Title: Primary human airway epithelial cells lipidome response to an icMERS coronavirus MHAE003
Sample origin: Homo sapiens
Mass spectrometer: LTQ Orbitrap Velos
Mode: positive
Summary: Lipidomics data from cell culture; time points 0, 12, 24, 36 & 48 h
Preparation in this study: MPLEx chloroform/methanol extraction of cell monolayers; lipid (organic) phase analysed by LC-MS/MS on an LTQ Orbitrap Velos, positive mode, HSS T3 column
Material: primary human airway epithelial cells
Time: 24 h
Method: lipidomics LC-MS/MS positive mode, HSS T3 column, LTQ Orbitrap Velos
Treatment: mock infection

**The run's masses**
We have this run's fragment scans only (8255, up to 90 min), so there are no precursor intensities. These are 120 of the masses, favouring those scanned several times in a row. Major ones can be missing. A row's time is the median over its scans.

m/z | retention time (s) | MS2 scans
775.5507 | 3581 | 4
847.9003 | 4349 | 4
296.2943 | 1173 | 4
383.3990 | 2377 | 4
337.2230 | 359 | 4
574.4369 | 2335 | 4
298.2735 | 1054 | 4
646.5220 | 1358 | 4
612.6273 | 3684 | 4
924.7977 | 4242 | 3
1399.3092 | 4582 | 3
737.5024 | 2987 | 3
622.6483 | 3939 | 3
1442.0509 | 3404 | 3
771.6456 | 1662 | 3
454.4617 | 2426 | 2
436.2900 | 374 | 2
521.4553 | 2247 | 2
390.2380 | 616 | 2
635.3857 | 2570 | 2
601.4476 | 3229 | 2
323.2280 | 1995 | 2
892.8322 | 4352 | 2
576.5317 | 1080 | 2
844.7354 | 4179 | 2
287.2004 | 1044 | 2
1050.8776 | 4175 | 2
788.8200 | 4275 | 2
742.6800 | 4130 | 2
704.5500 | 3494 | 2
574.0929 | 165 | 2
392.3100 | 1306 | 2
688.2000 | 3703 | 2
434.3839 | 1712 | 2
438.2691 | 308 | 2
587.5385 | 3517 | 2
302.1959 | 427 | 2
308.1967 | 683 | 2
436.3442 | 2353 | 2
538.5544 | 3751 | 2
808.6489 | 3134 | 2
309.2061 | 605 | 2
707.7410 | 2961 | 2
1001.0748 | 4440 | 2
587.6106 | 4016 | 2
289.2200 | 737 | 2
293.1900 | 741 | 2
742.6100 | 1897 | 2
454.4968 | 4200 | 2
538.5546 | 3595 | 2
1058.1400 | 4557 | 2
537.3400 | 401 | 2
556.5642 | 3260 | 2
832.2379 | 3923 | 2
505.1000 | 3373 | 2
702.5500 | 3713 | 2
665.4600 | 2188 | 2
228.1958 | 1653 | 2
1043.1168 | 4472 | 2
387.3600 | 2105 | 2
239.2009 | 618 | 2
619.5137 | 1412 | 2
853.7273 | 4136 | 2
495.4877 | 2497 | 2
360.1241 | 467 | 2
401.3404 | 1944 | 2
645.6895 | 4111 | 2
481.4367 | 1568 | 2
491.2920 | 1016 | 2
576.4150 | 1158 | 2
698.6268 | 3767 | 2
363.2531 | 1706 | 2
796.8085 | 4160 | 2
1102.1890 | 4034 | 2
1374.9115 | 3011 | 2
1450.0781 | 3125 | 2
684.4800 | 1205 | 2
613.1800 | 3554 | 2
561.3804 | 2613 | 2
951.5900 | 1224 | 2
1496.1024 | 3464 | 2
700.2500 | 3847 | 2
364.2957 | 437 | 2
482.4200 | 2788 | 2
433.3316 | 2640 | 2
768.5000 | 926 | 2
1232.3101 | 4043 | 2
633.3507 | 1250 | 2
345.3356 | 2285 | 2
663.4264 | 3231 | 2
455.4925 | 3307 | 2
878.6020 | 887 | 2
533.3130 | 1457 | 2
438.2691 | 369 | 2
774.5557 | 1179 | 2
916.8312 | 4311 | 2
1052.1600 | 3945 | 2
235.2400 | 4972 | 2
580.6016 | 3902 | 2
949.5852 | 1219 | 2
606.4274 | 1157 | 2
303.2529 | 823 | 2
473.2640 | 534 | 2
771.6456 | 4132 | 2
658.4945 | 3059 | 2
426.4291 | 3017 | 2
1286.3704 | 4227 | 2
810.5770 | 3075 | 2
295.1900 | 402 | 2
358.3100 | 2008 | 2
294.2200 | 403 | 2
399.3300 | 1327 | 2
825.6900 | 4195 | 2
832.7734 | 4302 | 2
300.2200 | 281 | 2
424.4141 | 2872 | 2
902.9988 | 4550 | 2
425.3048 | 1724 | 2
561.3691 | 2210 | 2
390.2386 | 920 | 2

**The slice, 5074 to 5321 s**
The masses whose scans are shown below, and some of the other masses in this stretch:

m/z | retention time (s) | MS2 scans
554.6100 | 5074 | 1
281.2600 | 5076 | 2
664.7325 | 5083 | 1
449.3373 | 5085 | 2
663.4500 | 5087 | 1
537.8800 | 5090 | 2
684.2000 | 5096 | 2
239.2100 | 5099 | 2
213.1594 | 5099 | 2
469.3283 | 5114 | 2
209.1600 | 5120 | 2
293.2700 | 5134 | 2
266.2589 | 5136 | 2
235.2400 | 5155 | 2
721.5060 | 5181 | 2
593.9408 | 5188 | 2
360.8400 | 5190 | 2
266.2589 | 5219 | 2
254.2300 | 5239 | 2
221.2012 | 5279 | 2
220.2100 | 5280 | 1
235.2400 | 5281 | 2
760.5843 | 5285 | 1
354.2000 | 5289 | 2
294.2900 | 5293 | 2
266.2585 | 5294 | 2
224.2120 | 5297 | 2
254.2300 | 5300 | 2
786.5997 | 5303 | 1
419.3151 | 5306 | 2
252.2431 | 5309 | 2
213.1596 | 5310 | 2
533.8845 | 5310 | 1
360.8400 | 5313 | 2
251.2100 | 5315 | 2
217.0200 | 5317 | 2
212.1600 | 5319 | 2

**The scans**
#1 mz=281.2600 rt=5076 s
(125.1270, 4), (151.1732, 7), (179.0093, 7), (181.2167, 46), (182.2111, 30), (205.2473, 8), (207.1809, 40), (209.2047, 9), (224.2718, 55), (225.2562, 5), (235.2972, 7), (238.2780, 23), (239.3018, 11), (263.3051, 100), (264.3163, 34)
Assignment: Ion formula probably C17H33N2O+. This scan alone may not settle the call. Much of the strong signal is not assigned to this ion.

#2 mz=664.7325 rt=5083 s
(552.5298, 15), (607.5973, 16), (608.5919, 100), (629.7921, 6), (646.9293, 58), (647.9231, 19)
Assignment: Likely inorganic or metal-containing ion. Estimated probability 0.80.

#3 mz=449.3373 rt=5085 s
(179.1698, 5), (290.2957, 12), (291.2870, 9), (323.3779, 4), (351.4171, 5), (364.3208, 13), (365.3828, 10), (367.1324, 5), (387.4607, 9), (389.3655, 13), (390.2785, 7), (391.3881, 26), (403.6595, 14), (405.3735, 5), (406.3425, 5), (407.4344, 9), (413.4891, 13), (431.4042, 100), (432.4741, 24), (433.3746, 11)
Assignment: Ion formula probably C26H45N2O4+. This scan alone may not settle the call. Much of the strong signal is not assigned to this ion.

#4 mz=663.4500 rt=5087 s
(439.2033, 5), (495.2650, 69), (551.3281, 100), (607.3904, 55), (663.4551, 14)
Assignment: Mass differences fit C4H8 to 607.3904. Likely Tris(2,4-di-tert-butylphenyl)phosphate, CC(C)(C)c1ccc(OP(=O)(Oc2ccc(C(C)(C)C)cc2C(C)(C)C)Oc2ccc(C(C)(C)C)cc2C(C)(C)C)c(C(C)(C)C)c1 (C42H63O4P, [M+H]+). Estimated probability 0.80.
Candidates for C42H63O4P [M+H]+, with the chance of each:
Tris(2,4-di-tert-butylphenyl)phosphate, CC(C)(C)c1ccc(OP(=O)(Oc2ccc(C(C)(C)C)cc2C(C)(C)C)Oc2ccc(C(C)(C)C)cc2C(C)(C)C)c(C(C)(C)C)c1, p=0.80
tris(3,5-ditert-butylphenyl) phosphate, CC(C)(C)c1cc(OP(=O)(Oc2cc(C(C)(C)C)cc(C(C)(C)C)c2)Oc2cc(C(C)(C)C)cc(C(C)(C)C)c2)cc(C(C)(C)C)c1, p=0.04
none of these, p=0.16

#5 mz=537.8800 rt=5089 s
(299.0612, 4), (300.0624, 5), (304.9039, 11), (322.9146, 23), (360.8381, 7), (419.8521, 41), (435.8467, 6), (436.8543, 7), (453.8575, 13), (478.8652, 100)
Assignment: Likely inorganic or metal-containing ion. Estimated probability 0.80.

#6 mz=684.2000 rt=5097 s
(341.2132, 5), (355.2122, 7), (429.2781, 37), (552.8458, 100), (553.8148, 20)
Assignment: Likely siloxane background ion. This scan alone may not settle the call. Estimated probability 0.93.

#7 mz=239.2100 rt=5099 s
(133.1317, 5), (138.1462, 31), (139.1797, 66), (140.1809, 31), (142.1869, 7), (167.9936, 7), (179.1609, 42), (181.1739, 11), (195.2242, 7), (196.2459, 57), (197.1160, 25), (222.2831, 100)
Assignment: The ion is C14H27N2O+. This scan alone may not settle the call. Much of the strong signal is not assigned to this ion.

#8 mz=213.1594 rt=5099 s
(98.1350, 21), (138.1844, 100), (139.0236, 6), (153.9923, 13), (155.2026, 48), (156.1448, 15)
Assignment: The ion is C11H21N2O2+. This scan alone may not settle the call. Much of the strong signal is not assigned to this ion.

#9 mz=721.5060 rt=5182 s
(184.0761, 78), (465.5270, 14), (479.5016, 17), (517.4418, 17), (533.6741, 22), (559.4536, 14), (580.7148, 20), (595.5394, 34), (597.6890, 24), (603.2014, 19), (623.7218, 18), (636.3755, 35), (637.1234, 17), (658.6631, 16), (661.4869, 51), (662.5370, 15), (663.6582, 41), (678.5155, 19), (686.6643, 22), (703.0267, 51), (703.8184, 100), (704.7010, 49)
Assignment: Mass differences fit C2H4O2 to 661.4869, C6H10O5 to 559.4536.

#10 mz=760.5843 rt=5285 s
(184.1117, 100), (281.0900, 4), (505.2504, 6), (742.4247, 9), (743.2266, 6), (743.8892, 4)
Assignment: Probably PC 34:1, C42H82NO8P, as [M+H]+. Estimated probability 0.75.

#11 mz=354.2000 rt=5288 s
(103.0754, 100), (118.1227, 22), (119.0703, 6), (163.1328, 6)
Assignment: Small ions: 163.1328 C8H19O3+, 119.0703 C5H11O3+, 118.1227 C6H16NO+. Tentative formulas, best first: C17H28N3O5+ 0.10.

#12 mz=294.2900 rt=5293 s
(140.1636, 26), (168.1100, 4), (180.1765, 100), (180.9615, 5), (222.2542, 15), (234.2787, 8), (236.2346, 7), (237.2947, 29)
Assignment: The ion is C18H36N3+. This scan alone may not settle the call.

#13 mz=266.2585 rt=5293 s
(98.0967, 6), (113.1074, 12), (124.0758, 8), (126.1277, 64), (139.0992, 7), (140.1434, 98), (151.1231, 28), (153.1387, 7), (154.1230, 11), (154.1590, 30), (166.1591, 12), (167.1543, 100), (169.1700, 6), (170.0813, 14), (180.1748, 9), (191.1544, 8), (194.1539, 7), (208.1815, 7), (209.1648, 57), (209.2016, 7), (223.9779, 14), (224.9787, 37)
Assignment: Small ions: 167.1543 C10H19N2+, 154.1590 C10H20N+, 151.1231 C9H15N2+, 140.1434 C9H18N+, 126.1277 C8H16N+. Tentative formulas, best first: C16H32N3+ 0.15.

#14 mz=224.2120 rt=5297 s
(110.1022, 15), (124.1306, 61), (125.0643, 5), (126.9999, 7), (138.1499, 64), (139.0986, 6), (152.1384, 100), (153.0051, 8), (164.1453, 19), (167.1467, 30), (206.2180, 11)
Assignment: The ion is C13H26N3+. This scan alone may not settle the call. Much of the strong signal is not assigned to this ion.

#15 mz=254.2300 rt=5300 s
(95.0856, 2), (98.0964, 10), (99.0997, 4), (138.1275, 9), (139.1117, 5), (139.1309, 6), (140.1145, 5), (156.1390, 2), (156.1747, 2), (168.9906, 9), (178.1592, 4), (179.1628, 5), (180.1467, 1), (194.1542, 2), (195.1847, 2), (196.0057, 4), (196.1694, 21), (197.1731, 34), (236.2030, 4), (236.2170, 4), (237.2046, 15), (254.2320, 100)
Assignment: Mass differences fit NH3 to 237.2046. Ion formula probably C15H29N2O+. What was isolated is the M+1 isotope of that ion.

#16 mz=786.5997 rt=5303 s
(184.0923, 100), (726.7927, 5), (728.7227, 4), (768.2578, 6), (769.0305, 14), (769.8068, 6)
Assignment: Ion formula probably C44H85NO8P+. Much of the strong signal is not assigned to this ion.

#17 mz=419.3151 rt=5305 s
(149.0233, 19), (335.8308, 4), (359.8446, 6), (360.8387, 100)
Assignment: Likely formula C26H42O4 ([M+H]+, ion C26H43O4+). Much of the strong signal is not assigned to this ion.

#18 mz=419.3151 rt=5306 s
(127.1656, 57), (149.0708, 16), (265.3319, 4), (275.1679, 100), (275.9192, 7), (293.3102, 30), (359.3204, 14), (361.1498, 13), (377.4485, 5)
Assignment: Ion formula probably C26H43O4+. Much of the strong signal is not assigned to this ion.

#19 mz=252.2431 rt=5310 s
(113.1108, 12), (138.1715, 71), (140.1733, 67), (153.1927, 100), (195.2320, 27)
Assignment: The ion is C15H30N3+. This scan alone may not settle the call. Much of the strong signal is not assigned to this ion.

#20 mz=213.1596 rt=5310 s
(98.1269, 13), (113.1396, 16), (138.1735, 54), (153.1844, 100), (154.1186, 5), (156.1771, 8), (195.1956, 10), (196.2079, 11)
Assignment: The ion is C11H21N2O2+. This scan alone may not settle the call. Much of the strong signal is not assigned to this ion.

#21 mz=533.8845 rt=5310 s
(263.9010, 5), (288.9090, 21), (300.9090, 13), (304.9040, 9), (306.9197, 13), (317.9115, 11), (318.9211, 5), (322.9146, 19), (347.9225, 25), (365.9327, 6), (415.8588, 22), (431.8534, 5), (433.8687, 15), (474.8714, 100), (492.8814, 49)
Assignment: Likely inorganic or metal-containing ion. Estimated probability 0.80.

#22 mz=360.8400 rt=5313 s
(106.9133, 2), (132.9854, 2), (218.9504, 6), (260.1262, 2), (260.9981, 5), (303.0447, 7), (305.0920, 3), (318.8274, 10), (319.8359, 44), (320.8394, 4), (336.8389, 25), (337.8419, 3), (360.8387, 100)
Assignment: Likely inorganic or metal-containing ion. Estimated probability 0.80.

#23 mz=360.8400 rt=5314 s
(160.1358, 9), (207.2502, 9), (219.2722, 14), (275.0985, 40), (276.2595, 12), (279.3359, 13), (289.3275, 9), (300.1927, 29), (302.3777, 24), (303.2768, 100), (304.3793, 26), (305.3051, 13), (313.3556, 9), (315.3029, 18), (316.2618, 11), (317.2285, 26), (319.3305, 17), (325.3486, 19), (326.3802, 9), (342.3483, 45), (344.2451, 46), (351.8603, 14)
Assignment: Likely inorganic or metal-containing ion. This scan alone may not settle the call. Estimated probability 0.78.

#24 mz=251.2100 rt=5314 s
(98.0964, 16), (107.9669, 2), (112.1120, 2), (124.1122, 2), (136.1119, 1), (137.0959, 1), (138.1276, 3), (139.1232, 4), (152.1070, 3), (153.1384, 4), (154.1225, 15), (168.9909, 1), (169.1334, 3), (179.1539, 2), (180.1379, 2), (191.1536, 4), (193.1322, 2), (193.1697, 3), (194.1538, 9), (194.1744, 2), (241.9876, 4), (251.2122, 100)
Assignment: Small ions: 153.1384 C9H17N2+, 139.1232 C8H15N2+, 138.1276 C9H16N+, 124.1122 C8H14N+, 98.0964 C6H12N+. Tentative formulas, best first: C15H27N2O+ 0.60. The first would be C15H26N2O as [M+H]+.

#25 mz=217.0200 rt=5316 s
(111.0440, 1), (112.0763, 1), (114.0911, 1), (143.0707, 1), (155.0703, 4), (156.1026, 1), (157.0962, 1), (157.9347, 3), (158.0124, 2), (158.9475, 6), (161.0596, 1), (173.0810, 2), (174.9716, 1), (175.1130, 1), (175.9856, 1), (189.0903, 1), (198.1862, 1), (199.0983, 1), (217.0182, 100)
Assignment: Not annotated.

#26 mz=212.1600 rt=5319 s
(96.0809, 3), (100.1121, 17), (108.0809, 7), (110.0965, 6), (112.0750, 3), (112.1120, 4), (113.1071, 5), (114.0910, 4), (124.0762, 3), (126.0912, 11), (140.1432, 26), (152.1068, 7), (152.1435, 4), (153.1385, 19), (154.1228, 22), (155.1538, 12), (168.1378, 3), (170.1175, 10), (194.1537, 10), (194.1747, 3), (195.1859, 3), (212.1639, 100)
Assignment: Unknown.

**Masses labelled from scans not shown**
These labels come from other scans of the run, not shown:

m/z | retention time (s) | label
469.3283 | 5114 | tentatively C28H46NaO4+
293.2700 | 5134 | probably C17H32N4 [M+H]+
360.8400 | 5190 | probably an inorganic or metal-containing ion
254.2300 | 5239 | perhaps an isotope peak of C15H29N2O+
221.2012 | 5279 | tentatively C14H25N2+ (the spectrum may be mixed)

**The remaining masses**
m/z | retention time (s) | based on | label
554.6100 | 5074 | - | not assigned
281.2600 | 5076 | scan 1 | tentatively C17H33N2O+ (the spectrum may be mixed)
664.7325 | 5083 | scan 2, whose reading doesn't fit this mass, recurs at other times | not assigned (perhaps background, or a peak's tail)
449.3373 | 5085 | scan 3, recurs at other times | tentatively C26H45N2O4+ (the spectrum may be mixed) (perhaps background, or a peak's tail)
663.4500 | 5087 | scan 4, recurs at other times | likely Tris(2,4-di-tert-butylphenyl)phosphate, C42H63O4P [M+H]+, usually a lab contaminant (perhaps background, or a peak's tail)
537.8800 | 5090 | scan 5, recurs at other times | probably an inorganic or metal-containing ion (perhaps background, or a peak's tail)
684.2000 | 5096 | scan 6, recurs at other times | probably a siloxane background ion (perhaps background, or a peak's tail)
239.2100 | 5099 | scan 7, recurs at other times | probably C14H27N2O+ (the spectrum may be mixed) (perhaps background, or a peak's tail)
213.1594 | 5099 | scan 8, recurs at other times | probably C11H21N2O2+ (the spectrum may be mixed) (perhaps background, or a peak's tail)
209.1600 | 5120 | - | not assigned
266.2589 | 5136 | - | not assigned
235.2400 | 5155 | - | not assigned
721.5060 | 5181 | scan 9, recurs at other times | not assigned (perhaps background, or a peak's tail)
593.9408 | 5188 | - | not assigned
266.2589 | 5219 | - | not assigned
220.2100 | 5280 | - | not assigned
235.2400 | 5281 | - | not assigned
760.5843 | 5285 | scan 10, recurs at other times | likely PC 34:1, C42H82NO8P [M+H]+ (perhaps background, or a peak's tail)
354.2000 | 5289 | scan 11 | not assigned
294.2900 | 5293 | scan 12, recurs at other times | probably C18H36N3+ (perhaps background, or a peak's tail)
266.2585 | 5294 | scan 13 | not assigned
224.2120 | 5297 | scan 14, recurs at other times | probably C13H26N3+ (the spectrum may be mixed) (perhaps background, or a peak's tail)
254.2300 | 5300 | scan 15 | perhaps an isotope peak of C15H29N2O+
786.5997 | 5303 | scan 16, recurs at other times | tentatively C44H85NO8P+ (the spectrum may be mixed) (perhaps background, or a peak's tail)
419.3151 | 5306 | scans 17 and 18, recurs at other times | probably C26H42O4 [M+H]+ (the spectrum may be mixed) (perhaps background, or a peak's tail)
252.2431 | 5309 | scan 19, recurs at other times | probably C15H30N3+ (the spectrum may be mixed) (perhaps background, or a peak's tail)
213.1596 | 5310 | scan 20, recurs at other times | probably C11H21N2O2+ (the spectrum may be mixed) (perhaps background, or a peak's tail)
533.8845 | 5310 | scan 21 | probably an inorganic or metal-containing ion
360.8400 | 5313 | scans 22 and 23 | probably an inorganic or metal-containing ion
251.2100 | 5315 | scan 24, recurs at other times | not assigned (perhaps background, or a peak's tail)
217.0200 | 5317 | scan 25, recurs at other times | not assigned (perhaps background, or a peak's tail)
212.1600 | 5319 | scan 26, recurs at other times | not assigned (perhaps background, or a peak's tail)